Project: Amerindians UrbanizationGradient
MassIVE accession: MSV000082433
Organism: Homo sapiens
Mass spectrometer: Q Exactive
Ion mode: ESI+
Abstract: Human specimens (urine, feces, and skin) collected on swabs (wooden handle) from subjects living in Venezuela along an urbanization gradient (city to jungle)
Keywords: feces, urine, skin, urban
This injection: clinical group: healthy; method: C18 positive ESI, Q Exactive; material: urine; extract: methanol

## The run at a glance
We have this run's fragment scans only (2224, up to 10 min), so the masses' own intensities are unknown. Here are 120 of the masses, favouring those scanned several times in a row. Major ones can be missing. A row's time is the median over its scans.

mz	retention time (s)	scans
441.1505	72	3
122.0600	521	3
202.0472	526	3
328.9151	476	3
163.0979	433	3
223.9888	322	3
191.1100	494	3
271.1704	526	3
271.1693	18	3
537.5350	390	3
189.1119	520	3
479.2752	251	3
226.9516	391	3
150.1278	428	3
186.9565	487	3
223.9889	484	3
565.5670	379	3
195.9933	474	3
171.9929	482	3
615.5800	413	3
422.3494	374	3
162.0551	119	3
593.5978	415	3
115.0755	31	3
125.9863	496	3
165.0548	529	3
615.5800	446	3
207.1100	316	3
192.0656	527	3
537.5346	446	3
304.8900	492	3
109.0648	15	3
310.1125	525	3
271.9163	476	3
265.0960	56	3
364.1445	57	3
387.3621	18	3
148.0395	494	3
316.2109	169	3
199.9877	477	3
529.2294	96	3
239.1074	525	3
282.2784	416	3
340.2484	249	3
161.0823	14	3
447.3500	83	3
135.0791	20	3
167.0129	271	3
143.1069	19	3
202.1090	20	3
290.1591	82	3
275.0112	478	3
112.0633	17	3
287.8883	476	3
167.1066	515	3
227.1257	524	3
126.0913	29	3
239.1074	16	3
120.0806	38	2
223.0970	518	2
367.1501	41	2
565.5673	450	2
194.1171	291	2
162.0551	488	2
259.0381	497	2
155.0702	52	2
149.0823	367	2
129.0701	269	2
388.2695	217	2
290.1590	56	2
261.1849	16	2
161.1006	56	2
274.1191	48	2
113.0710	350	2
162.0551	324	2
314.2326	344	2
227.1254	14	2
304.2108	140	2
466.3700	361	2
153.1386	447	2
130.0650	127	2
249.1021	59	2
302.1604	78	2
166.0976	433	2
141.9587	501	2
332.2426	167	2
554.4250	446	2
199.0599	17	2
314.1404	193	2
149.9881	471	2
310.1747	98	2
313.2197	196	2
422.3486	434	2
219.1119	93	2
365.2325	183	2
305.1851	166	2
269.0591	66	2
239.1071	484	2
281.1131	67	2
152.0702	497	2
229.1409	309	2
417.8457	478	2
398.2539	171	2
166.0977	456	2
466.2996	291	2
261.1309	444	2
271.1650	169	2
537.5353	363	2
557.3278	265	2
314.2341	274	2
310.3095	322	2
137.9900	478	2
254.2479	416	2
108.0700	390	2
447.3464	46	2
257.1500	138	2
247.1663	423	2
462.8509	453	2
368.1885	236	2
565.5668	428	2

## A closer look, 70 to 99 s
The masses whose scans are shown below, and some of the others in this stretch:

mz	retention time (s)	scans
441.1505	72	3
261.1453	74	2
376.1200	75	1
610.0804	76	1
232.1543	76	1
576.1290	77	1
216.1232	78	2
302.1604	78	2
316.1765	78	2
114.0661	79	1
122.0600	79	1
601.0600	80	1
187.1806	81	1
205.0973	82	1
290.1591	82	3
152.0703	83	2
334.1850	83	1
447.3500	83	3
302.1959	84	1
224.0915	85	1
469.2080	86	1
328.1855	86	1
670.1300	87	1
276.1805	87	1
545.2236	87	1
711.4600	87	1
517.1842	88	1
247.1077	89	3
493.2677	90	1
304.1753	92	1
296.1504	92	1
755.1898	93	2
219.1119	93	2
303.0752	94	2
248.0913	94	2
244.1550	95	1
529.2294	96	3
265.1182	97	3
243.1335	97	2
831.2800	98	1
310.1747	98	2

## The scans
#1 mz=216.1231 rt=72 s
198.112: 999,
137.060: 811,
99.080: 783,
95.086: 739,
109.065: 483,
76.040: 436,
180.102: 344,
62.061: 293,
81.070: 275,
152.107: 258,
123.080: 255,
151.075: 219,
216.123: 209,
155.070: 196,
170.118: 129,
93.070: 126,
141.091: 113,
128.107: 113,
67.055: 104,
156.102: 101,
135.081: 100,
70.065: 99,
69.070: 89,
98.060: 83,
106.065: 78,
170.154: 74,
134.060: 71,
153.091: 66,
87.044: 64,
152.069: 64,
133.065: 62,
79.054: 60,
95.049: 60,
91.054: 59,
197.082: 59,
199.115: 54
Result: Likely formula C10H17NO4 ([M+H]+, ion C10H18NO4+). Confidence 0.94. Class: Carboxylic acids and derivatives.
Peak assignments: m/z 216.123 C10H18NO4+ precursor; m/z 198.112 C10H16NO3+ (H2O lost); m/z 180.102 C10H14NO2+ (2 H2O lost); m/z 170.118 C9H16NO2+ (CH2O2 lost); m/z 156.102 C8H14NO2+ (C2H4O2 lost); m/z 155.070 C8H11O3+ (C2H7NO lost); m/z 153.091 C9H13O2+ (CH5NO2 lost); m/z 152.107 C9H14NO+ (CH2O2 + H2O lost); m/z 151.075 C9H11O2+; m/z 141.091 C8H13O2+ (C2H5NO2 lost); m/z 137.060 C8H9O2+; m/z 135.081 C9H11O+; m/z 134.060 C8H8NO+; m/z 133.065 C9H9O+; m/z 128.107 C7H14NO+ (C3H4O3 lost); m/z 123.080 C8H11O+ (C2H7NO3 lost); m/z 109.065 C7H9O+ (C3H9NO3 lost); m/z 106.065 C7H8N+; m/z 99.080 C6H11O+ (C4H7NO3 lost); m/z 98.060 C5H8NO+ (C5H10O3 lost); m/z 95.086 C7H11+ (C3H7NO4 lost); m/z 95.049 C6H7O+ (C4H11NO3 lost); m/z 93.070 C7H9+ (C3H9NO4 lost); m/z 91.054 C7H7+; m/z 87.044 C4H7O2+ (C6H11NO2 lost); m/z 81.070 C6H9+ (C4H9NO4 lost); m/z 79.054 C6H7+ (C4H11NO4 lost); m/z 76.040 C2H6NO2+ (C8H12O2 lost); m/z 70.065 C4H8N+ (C6H10O4 lost); m/z 69.070 C5H9+ (C5H9NO4 lost); m/z 67.055 C5H7+ (C5H11NO4 lost); m/z 62.061 C2H8NO+ (C8H10O3 lost)

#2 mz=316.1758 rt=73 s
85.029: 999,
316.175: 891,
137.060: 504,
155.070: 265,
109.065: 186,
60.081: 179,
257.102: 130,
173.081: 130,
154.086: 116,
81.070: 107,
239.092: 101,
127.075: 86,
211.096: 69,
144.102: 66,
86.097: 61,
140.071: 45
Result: Lipid: CAR 8:2;O2 (C15H25NO6, [M+H]+).
Peak assignments: m/z 316.175 C15H26NO6+ precursor; m/z 257.102 C12H17O6+ (C3H9N lost); m/z 239.092 C12H15O5+; m/z 211.096 C11H15O4+ (C4H11NO2 lost); m/z 173.081 C8H13O4+ (C7H13NO2 lost); m/z 155.070 C8H11O3+ (C7H15NO3 lost); m/z 154.086 C8H12NO2+ (C7H14O4 lost); m/z 144.102 C7H14NO2+ (C8H12O4 lost); m/z 140.071 C7H10NO2+ (C8H16O4 lost); m/z 137.060 C8H9O2+ (C7H17NO4 lost); m/z 127.075 C7H11O2+ (C8H15NO4 lost); m/z 109.065 C7H9O+; m/z 86.097 C5H12N+; m/z 85.029 C4H5O2+; m/z 81.070 C6H9+; m/z 60.081 C3H10N+

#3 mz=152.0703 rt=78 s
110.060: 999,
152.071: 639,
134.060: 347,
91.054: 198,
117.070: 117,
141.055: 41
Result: Ion formula C8H10NO2+; adduct and structure open. Confidence 1.00.
Peak assignments: m/z 152.071 C8H10NO2+ precursor; m/z 134.060 C8H8NO+ (H2O lost); m/z 110.060 C6H8NO+ (C2H2O lost); m/z 91.054 C7H7+ (CH3NO2 lost)

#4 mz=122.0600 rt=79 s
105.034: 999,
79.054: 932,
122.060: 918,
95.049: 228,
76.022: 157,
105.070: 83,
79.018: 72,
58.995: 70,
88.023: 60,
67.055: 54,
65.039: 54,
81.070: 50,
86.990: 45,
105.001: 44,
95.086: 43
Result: Ion formula C7H8NO+; adduct and structure open. Confidence 1.00.
Peak assignments: m/z 122.060 C7H8NO+ precursor; m/z 105.034 C7H5O+ (NH3 lost); m/z 95.049 C6H7O+ (HCN lost); m/z 79.054 C6H7+ (HNCO lost); m/z 79.018 C5H3O+ (C2H5N lost); m/z 67.055 C5H7+ (C2HNO lost); m/z 65.039 C5H5+ (C2H3NO lost)

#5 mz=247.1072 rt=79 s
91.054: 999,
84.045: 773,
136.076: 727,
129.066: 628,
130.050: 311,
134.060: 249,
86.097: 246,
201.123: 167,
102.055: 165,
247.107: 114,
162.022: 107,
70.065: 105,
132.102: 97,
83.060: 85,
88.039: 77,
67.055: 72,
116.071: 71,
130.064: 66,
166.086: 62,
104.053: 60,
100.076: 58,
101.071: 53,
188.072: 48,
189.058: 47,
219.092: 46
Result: Tentative: Antineoplaston A10 (C13H14N2O3, [M+H]+), O=C1CCC(NC(=O)Cc2ccccc2)C(=O)N1, or a close isomer.
Peak assignments: m/z 247.107 C13H15N2O3+ precursor; m/z 136.076 C8H10NO+ (C5H5NO2 lost); m/z 129.066 C5H9N2O2+ (C8H6O lost); m/z 101.071 C4H9N2O+ (C9H6O2 lost); m/z 91.054 C7H7+ (C6H8N2O3 lost); m/z 84.045 C4H6NO+ (C9H9NO2 lost); m/z 83.060 C4H7N2+ (C9H8O3 lost)

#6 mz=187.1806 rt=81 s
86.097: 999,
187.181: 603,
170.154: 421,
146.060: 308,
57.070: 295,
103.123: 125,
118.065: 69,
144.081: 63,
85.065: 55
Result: Likely formula C10H22N2O ([M+H]+, ion C10H23N2O+). Confidence 0.99.
Peak assignments: m/z 187.181 C10H23N2O+ precursor; m/z 170.154 C10H20NO+ (NH3 lost); m/z 103.123 C5H15N2+ (C5H8O lost); m/z 86.097 C5H12N+ (C5H11NO lost); m/z 85.065 C5H9O+ (C5H14N2 lost); m/z 57.070 C4H9+ (C6H14N2O lost)
Structure candidates for C10H22N2O [M+H]+, most likely first: 0.08 C5:0 Cadaverine, CCCCC(=O)NCCCCCN (in silico); 0.04 N-(5-aminopentyl)-3-methylbutanamide, CC(C)CC(=O)NCCCCCN (in silico); 0.88 not listed

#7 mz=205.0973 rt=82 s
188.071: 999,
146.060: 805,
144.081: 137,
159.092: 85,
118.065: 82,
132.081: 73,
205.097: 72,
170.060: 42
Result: Neutral formula C11H12N2O2 ([M+H]+); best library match Tryptophan, SMILES NC(Cc1c[nH]c2ccccc12)C(=O)O. The spectrum does not separate it from O=C(O)CNCc1c[nH]c2ccccc12.
Peak assignments: m/z 205.097 C11H13N2O2+ precursor; m/z 188.071 C11H10NO2+ (NH3 lost); m/z 170.060 C11H8NO+ (H2O + NH3 lost); m/z 159.092 C10H11N2+ (CH2O2 lost); m/z 146.060 C9H8NO+ (C2H5NO lost); m/z 144.081 C10H10N+ (CH3NO2 lost); m/z 132.081 C9H10N+ (C2H3NO2 lost); m/z 118.065 C8H8N+ (C3H5NO2 lost)

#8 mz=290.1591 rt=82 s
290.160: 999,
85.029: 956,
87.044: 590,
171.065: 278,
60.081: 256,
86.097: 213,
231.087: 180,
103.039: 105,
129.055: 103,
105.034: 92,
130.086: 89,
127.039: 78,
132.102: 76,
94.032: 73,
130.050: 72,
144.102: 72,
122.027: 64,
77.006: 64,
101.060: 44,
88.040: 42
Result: Lipid: CAR 6:1;O2 (C13H23NO6, [M+H]+).
Peak assignments: m/z 290.160 C13H24NO6+ precursor; m/z 231.087 C10H15O6+ (C3H9N lost); m/z 171.065 C8H11O4+ (C5H13NO2 lost); m/z 144.102 C7H14NO2+ (C6H10O4 lost); m/z 132.102 C6H14NO2+ (C7H10O4 lost); m/z 130.086 C6H12NO2+ (C7H12O4 lost); m/z 130.050 C5H8NO3+ (C8H16O3 lost); m/z 129.055 C6H9O3+ (C7H15NO3 lost); m/z 127.039 C6H7O3+ (C7H17NO3 lost); m/z 105.034 C7H5O+; m/z 103.039 C4H7O3+ (C9H17NO3 lost); m/z 101.060 C5H9O2+ (C8H15NO4 lost); m/z 88.040 C3H6NO2+; m/z 87.044 C4H7O2+; m/z 86.097 C5H12N+; m/z 85.029 C4H5O2+; m/z 60.081 C3H10N+

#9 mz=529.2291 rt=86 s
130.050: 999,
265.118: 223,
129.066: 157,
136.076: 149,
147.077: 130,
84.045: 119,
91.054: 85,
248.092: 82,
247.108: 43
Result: Ion formula C26H33N4O8+; adduct and structure open. Confidence 1.00.
Peak assignments: m/z 265.118 C13H17N2O4+; m/z 248.092 C13H14NO4+; m/z 247.108 C13H15N2O3+; m/z 147.077 C5H11N2O3+; m/z 136.076 C8H10NO+; m/z 130.050 C5H8NO3+; m/z 129.066 C5H9N2O2+; m/z 91.054 C7H7+; m/z 84.045 C4H6NO+

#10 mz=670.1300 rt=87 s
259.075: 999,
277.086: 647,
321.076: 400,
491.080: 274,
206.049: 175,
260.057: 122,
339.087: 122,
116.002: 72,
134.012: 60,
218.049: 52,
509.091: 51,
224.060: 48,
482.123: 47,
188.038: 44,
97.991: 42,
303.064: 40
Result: Candidate ion formulas, none certain: C24H34NO17P2+, score 0.11.

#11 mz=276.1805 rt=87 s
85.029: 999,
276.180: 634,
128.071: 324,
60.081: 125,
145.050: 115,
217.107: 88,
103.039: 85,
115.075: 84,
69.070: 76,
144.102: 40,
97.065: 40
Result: Level 3: CAR 6:0;O | C13H25NO5 | [M+H]+.
Peak assignments: m/z 276.180 C13H26NO5+ precursor; m/z 217.107 C10H17O5+ (C3H9N lost); m/z 145.050 C6H9O4+ (C7H17NO lost); m/z 144.102 C7H14NO2+ (C6H12O3 lost); m/z 128.071 C6H10NO2+ (C7H16O3 lost); m/z 115.075 C6H11O2+ (C7H15NO3 lost); m/z 103.039 C4H7O3+ (C9H19NO2 lost); m/z 97.065 C6H9O+ (C7H17NO4 lost); m/z 85.029 C4H5O2+ (C9H21NO3 lost); m/z 69.070 C5H9+; m/z 60.081 C3H10N+

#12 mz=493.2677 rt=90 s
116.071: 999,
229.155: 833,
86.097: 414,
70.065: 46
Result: Ion formula probably C24H37N4O7+. Confidence 0.66.
Peak assignments: m/z 229.155 C11H21N2O3+; m/z 116.071 C5H10NO2+; m/z 86.097 C5H12N+; m/z 70.065 C4H8N+

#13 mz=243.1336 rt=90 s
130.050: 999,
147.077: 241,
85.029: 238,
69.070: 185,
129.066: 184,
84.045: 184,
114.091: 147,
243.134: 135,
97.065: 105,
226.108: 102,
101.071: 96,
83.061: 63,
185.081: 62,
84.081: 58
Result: Likely formula C11H18N2O4 ([M+H]+, ion C11H19N2O4+). Confidence 0.73.
Peak assignments: m/z 243.134 C11H19N2O4+ precursor; m/z 226.108 C11H16NO4+ (NH3 lost); m/z 185.081 C9H13O4+ (C2H6N2 lost); m/z 147.077 C5H11N2O3+ (C6H8O lost); m/z 130.050 C5H8NO3+ (C6H11NO lost); m/z 129.066 C5H9N2O2+ (C6H10O2 lost); m/z 114.091 C6H12NO+ (C5H7NO3 lost); m/z 101.071 C4H9N2O+ (C7H10O3 lost); m/z 97.065 C6H9O+ (C5H10N2O3 lost); m/z 85.029 C4H5O2+ (C7H14N2O2 lost); m/z 84.081 C5H10N+ (C6H9NO4 lost); m/z 84.045 C4H6NO+ (C7H13NO3 lost); m/z 83.061 C4H7N2+ (C7H12O4 lost); m/z 69.070 C5H9+ (C6H10N2O4 lost)

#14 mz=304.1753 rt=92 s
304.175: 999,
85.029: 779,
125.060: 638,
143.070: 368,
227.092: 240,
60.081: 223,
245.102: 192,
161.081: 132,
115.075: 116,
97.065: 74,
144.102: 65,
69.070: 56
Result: Level 3: CAR 7:1;O2 | C14H25NO6 | [M+H]+.
Peak assignments: m/z 304.175 C14H26NO6+ precursor; m/z 245.102 C11H17O6+ (C3H9N lost); m/z 227.092 C11H15O5+; m/z 161.081 C7H13O4+ (C7H13NO2 lost); m/z 144.102 C7H14NO2+ (C7H12O4 lost); m/z 143.070 C7H11O3+ (C7H15NO3 lost); m/z 125.060 C7H9O2+ (C7H17NO4 lost); m/z 115.075 C6H11O2+ (C8H15NO4 lost); m/z 97.065 C6H9O+; m/z 85.029 C4H5O2+; m/z 69.070 C5H9+; m/z 60.081 C3H10N+

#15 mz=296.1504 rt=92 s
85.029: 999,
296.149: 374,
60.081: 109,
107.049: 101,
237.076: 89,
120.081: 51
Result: Ion formula C15H22NO5+; adduct and structure open. Confidence 1.00.
Peak assignments: m/z 296.149 C15H22NO5+ precursor; m/z 237.076 C12H13O5+ (C3H9N lost); m/z 120.081 C8H10N+ (C7H12O5 lost); m/z 107.049 C7H7O+ (C8H15NO4 lost); m/z 85.029 C4H5O2+; m/z 60.081 C3H10N+
Structure candidates for C15H21NO5 [M+H]+, most likely first: 0.28 4-hydroxyphenylacetoylcarnitine, C[N+](C)(C)CC(CC(=O)[O-])OC(=O)Cc1ccc(O)cc1; 0.03 C[N+](C)(C)CC(CC(=O)[O-])OC(=O)Cc1cccc(O)c1 (in silico); 0.69 not listed

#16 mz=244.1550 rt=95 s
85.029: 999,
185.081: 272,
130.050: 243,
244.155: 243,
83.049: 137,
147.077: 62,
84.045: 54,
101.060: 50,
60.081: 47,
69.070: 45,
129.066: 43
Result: acylcarnitine; CAR 5:1; C12H21NO4; [M+H]+.
Peak assignments: m/z 244.155 C12H22NO4+ precursor; m/z 185.081 C9H13O4+ (C3H9N lost); m/z 130.050 C5H8NO3+ (C7H14O lost); m/z 101.060 C5H9O2+ (C7H13NO2 lost); m/z 85.029 C4H5O2+ (C8H17NO2 lost); m/z 84.045 C4H6NO+ (C8H16O3 lost); m/z 83.049 C5H7O+ (C7H15NO3 lost); m/z 69.070 C5H9+ (C7H13NO4 lost); m/z 60.081 C3H10N+ (C9H12O4 lost)

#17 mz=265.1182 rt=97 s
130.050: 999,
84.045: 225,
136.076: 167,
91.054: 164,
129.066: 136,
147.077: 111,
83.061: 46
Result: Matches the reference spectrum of Phenylacetylglutamine. Formula C13H16N2O4, ion [M+H]+, structure NC(=O)CCC(NC(=O)Cc1ccccc1)C(=O)O.
Peak assignments: m/z 147.077 C5H11N2O3+ (*NC(CCC(N)=O)C(=O)O); m/z 136.076 C8H10NO+ (*NC(=O)Cc1ccccc1); m/z 130.050 C5H8NO3+ (*C(CCC(N)=O)C(=O)O); m/z 129.066 C5H9N2O2+ (C8H8O2 lost); m/z 91.054 C7H7+ benzyl/tropylium; m/z 84.045 C4H6NO+ (C9H11NO3 lost); m/z 83.061 C4H7N2+ (C9H10O4 lost)

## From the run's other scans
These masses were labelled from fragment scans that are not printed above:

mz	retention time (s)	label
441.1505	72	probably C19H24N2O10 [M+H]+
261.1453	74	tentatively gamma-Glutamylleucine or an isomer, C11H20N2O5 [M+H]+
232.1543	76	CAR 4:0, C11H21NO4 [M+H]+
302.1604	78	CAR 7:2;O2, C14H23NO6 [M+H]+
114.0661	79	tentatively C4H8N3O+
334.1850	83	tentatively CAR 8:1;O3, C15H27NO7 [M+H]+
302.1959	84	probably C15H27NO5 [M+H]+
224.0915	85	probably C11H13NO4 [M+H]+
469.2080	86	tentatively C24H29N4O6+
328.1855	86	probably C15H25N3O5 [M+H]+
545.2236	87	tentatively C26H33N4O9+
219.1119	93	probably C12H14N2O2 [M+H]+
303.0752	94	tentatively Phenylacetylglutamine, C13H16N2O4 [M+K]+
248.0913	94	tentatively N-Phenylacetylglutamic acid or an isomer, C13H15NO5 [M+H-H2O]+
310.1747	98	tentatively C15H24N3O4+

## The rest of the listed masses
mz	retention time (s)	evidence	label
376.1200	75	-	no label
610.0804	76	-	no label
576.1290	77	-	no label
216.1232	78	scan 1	probably C10H17NO4 [M+H]+
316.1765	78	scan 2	CAR 8:2;O2, C15H25NO6 [M+H]+
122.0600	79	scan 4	C7H8NO+
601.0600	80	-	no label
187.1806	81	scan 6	probably C10H22N2O [M+H]+
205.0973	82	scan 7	putatively Tryptophan or an isomer, C11H12N2O2 [M+H]+
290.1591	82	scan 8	CAR 6:1;O2, C13H23NO6 [M+H]+
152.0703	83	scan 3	C8H10NO2+
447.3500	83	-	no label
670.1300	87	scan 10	no label
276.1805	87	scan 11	CAR 6:0;O, C13H25NO5 [M+H]+
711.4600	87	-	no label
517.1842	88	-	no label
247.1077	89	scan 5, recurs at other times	tentatively Antineoplaston A10 or an isomer, C13H14N2O3 [M+H]+ (perhaps background, or a peak's tail)
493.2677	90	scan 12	tentatively C24H37N4O7+
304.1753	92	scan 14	CAR 7:1;O2, C14H25NO6 [M+H]+
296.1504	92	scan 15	C15H22NO5+
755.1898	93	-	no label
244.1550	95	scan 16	CAR 5:1, C12H21NO4 [M+H]+
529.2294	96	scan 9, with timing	probably [2M+H]+ of the molecule that gives 303.0752 (tentatively Phenylacetylglutamine)
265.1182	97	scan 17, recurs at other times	putatively Phenylacetylglutamine, C13H16N2O4 [M+H]+ (perhaps background, or a peak's tail)
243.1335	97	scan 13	probably C11H18N2O4 [M+H]+
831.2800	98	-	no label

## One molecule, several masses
- At 94 s, 2 masses probably come from one molecule, tentatively Phenylacetylglutamine (C13H16N2O4): 303.0752 [M+K]+ and 529.2294 [2M+H]+.